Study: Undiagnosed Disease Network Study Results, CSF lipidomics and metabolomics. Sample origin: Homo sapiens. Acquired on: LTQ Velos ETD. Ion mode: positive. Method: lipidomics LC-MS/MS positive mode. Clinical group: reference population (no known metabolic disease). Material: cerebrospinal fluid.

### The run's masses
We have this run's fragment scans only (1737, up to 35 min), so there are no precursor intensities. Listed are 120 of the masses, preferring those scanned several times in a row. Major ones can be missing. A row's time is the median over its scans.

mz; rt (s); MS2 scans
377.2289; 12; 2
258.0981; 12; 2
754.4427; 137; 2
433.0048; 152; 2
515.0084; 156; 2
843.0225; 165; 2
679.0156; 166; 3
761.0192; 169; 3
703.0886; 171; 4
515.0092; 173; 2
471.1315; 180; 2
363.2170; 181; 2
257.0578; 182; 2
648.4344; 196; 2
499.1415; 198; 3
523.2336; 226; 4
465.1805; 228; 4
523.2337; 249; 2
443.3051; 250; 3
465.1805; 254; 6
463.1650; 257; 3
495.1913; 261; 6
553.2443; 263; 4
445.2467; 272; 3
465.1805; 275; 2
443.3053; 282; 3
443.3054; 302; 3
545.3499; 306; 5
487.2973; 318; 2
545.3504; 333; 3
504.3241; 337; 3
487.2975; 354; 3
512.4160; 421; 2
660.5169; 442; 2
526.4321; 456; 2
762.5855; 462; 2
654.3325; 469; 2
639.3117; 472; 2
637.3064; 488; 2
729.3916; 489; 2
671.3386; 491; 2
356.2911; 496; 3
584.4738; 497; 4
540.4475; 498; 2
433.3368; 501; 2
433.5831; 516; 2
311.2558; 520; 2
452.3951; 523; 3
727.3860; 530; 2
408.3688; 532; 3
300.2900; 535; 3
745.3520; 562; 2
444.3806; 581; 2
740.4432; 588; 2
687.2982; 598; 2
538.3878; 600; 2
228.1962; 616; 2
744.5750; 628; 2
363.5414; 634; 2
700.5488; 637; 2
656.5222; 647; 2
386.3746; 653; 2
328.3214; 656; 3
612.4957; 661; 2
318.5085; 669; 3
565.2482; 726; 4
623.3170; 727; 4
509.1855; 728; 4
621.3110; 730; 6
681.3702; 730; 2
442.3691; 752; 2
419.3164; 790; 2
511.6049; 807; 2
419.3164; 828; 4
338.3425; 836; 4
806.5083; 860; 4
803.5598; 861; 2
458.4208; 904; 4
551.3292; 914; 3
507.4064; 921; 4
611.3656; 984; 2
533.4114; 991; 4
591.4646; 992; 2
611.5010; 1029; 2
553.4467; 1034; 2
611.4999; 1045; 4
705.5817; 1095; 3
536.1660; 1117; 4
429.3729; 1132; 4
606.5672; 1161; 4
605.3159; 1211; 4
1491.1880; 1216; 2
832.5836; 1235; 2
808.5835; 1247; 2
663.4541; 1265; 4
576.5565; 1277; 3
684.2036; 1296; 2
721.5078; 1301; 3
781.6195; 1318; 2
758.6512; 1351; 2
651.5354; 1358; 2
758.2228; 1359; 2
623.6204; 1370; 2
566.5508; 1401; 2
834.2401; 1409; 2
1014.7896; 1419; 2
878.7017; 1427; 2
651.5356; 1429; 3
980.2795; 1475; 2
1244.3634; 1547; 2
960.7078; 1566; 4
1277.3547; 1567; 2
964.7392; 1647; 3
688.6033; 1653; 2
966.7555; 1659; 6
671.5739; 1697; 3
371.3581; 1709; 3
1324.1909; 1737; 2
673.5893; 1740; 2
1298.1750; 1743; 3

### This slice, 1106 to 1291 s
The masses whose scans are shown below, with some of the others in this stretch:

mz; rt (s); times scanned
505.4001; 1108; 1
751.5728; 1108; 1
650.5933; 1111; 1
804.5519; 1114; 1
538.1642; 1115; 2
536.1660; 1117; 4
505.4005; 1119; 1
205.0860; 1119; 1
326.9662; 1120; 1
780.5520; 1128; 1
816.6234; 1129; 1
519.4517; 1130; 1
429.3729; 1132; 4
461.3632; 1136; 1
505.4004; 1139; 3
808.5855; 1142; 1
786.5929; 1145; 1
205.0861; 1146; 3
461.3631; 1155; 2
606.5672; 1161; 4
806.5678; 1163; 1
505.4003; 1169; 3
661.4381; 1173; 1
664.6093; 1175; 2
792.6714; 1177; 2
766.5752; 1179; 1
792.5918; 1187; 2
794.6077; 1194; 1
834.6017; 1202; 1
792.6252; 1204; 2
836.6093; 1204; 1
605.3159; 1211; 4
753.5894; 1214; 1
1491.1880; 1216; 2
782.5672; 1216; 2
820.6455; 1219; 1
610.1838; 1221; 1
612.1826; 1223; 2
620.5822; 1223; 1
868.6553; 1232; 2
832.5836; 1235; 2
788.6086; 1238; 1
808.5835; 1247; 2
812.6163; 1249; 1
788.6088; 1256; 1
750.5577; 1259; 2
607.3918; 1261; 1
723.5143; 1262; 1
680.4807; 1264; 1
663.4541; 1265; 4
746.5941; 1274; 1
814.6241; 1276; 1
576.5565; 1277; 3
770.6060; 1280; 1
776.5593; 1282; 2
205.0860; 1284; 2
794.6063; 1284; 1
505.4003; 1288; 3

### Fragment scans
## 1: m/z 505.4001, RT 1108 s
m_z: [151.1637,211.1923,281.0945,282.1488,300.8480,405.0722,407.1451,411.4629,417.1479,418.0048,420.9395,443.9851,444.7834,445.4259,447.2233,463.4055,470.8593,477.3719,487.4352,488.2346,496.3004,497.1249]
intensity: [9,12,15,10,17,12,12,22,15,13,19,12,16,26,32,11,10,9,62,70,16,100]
Ion formula probably C30H53N2O4+. This scan alone may not settle the call.

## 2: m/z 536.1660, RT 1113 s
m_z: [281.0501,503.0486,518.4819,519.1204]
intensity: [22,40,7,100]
Likely siloxane background ion. This scan alone may not settle the call. Estimated probability 0.93.

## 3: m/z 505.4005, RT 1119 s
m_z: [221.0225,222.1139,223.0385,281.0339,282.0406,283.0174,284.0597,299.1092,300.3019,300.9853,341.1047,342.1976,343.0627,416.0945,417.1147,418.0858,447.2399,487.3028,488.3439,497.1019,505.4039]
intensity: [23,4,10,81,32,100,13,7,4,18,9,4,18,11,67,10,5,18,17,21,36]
Ion formula probably C30H53N2O4+. This scan alone may not settle the call. Some main peaks are unassigned, so the spectrum may be mixed.

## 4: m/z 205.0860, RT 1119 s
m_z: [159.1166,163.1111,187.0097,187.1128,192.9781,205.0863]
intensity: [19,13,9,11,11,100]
Ion formula probably C12H13O3+. This scan alone may not settle the call.

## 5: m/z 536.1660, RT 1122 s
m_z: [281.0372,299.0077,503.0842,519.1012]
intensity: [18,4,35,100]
Likely siloxane background ion. This scan alone may not settle the call. Estimated probability 0.93.

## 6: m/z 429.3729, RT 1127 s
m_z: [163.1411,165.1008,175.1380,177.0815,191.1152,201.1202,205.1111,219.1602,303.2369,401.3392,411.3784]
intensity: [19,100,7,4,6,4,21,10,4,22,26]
The ion is C29H49O2+. This scan alone may not settle the call. Some main peaks are unassigned, so the spectrum may be mixed.

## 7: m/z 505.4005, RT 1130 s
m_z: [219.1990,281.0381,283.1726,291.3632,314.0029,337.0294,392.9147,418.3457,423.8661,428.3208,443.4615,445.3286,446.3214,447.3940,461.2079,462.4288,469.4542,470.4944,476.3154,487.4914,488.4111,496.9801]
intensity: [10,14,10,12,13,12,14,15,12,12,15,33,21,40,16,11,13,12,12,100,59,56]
Ion formula probably C30H53N2O4+. This scan alone may not settle the call.

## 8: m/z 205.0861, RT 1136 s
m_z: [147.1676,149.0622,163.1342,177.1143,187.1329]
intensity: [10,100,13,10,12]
Ion formula probably C12H13O3+. This scan alone may not settle the call. Some main peaks are unassigned, so the spectrum may be mixed.

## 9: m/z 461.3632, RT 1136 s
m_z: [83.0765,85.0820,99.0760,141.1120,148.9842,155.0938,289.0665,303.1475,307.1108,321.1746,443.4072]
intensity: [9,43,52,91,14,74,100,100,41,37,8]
The ion is C29H49O4+. This scan alone may not settle the call. Some main peaks are unassigned, so the spectrum may be mixed.

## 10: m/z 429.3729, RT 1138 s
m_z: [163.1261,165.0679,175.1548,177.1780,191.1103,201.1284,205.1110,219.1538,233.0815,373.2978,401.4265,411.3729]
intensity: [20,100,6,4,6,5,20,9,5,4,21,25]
The ion is C29H49O2+. This scan alone may not settle the call. Some main peaks are unassigned, so the spectrum may be mixed.

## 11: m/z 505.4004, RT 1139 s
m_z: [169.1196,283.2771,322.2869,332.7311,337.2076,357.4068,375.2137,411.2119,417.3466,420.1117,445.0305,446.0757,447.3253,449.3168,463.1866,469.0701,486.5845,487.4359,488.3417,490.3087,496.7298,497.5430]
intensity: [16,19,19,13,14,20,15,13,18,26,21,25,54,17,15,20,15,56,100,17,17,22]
Ion formula probably C30H53N2O4+. This scan alone may not settle the call.

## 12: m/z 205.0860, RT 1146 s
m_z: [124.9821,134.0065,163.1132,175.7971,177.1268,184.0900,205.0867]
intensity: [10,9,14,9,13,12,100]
Ion formula probably C12H13O3+. This scan alone may not settle the call.

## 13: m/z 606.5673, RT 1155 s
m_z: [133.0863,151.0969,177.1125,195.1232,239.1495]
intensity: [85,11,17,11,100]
Fragment formulas: 239.1495 C10H23O6+, 151.0969 C6H15O4+. Ion formula probably C35H76NO6+. Estimated probability 0.67.
Chance of each structure for C35H72O6 [M+NH4]+:
- CCCCCCCCCCCCCCCCCCCCCCCCCOCCOCCOCCOCCOCCO (in silico) 0.17
- none of these 0.83

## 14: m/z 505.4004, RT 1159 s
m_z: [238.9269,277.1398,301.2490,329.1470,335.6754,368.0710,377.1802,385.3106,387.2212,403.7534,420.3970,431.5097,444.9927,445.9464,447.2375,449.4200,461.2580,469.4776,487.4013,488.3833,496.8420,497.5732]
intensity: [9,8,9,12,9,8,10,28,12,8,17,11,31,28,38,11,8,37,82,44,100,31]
Ion formula probably C30H53N2O4+. This scan alone may not settle the call. Some main peaks are unassigned, so the spectrum may be mixed.

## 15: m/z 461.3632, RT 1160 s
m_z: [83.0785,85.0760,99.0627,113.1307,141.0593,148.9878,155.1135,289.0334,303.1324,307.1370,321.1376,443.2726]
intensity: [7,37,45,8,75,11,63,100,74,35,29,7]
The ion is C29H49O4+. This scan alone may not settle the call. Some main peaks are unassigned, so the spectrum may be mixed.

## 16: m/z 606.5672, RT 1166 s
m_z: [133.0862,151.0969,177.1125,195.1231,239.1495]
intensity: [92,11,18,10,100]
Fragment formulas: 239.1495 C10H23O6+, 195.1231 C8H19O5+, 151.0969 C6H15O4+. Ion formula probably C35H76NO6+. Estimated probability 0.67.
Chance of each structure for C35H72O6 [M+NH4]+:
- CCCCCCCCCCCCCCCCCCCCCCCCCOCCOCCOCCOCCOCCO (in silico) 0.17
- none of these 0.83

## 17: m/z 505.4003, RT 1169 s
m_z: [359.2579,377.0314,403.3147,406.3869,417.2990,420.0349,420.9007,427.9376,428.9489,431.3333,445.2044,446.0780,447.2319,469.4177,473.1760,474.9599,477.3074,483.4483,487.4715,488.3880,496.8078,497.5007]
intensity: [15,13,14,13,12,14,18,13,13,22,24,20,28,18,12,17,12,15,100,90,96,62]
Ion formula probably C30H53N2O4+. This scan alone may not settle the call.

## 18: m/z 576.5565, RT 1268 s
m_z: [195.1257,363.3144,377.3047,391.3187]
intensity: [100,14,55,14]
Ion formula probably C34H74NO5+. This scan alone may not settle the call.

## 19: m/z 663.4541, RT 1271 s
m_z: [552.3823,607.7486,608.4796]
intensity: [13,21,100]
The ion is C42H64O4P+. This scan alone may not settle the call.

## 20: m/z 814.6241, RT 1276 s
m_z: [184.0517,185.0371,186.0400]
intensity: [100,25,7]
A weak lead: PC 38:3, C46H86NO8P, [M+H]+. What was isolated is the M+2 isotope of that ion. Estimated probability 0.53.

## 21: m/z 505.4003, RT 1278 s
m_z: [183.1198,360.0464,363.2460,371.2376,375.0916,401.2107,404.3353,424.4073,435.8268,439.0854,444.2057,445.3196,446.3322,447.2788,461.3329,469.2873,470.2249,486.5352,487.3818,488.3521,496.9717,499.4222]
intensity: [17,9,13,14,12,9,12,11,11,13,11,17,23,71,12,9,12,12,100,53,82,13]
Ion formula probably C30H53N2O4+. This scan alone may not settle the call.

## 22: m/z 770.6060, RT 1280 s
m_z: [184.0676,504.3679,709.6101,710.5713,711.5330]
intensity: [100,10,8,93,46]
Precursor loses C3H9N to 711.5330. Ion formula probably C44H85NO7P+. Some main peaks are unassigned, so the spectrum may be mixed.

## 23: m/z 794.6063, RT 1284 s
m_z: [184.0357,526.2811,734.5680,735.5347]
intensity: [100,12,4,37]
Precursor loses C3H9N to 735.5347. Ion formula probably C46H85NO7P+. This scan alone may not settle the call.

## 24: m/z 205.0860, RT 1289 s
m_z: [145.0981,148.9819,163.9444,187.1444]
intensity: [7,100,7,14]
Ion formula probably C12H13O3+. This scan alone may not settle the call. Some main peaks are unassigned, so the spectrum may be mixed.

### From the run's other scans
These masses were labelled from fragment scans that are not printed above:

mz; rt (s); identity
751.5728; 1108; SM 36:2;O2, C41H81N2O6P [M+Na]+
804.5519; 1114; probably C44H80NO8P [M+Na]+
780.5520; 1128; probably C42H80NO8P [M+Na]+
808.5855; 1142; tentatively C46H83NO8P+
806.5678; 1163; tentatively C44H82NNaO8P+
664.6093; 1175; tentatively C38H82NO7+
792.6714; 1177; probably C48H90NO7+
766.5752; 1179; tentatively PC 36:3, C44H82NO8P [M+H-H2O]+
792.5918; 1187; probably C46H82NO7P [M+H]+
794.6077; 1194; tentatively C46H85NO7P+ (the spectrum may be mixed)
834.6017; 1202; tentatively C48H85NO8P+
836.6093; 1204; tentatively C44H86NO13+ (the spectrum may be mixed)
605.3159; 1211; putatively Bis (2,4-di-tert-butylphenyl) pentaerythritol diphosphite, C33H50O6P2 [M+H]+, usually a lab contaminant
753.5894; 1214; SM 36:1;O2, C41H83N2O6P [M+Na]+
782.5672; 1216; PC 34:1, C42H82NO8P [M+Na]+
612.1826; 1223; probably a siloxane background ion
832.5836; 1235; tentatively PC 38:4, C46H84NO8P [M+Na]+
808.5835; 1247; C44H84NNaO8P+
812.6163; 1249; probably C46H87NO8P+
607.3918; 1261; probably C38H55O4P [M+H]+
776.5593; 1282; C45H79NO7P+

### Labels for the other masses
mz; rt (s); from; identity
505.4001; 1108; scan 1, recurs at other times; tentatively C30H53N2O4+ (perhaps background, or a peak's tail)
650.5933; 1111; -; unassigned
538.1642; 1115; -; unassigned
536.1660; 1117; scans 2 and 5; probably a siloxane background ion
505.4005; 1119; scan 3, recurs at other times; tentatively C30H53N2O4+ (the spectrum may be mixed) (perhaps background, or a peak's tail)
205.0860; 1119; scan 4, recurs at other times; tentatively C12H13O3+ (perhaps background, or a peak's tail)
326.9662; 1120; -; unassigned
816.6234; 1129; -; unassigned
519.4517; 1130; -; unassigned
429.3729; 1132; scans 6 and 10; probably C29H49O2+ (the spectrum may be mixed)
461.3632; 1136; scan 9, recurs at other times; probably C29H49O4+ (the spectrum may be mixed) (perhaps background, or a peak's tail)
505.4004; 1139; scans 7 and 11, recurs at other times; tentatively C30H53N2O4+ (perhaps background, or a peak's tail)
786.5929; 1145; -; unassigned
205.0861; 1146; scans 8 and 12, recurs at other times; tentatively C12H13O3+ (the spectrum may be mixed) (perhaps background, or a peak's tail)
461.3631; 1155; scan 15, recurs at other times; probably C29H49O4+ (the spectrum may be mixed) (perhaps background, or a peak's tail)
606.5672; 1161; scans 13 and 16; tentatively C35H76NO6+
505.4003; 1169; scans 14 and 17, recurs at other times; tentatively C30H53N2O4+ (the spectrum may be mixed) (perhaps background, or a peak's tail)
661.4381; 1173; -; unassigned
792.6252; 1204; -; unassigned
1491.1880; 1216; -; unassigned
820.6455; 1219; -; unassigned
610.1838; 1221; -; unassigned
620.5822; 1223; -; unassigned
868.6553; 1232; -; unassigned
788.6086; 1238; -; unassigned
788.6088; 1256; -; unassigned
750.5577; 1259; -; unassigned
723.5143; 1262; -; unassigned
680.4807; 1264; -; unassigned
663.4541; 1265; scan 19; probably C42H64O4P+
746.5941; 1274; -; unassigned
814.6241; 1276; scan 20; perhaps an isotope peak of C46H87NO8P+
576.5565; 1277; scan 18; tentatively C34H74NO5+
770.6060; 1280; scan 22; tentatively C44H85NO7P+ (the spectrum may be mixed)
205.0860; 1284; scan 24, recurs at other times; tentatively C12H13O3+ (the spectrum may be mixed) (perhaps background, or a peak's tail)
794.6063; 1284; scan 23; tentatively C46H85NO7P+
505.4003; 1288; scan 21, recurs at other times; tentatively C30H53N2O4+ (perhaps background, or a peak's tail)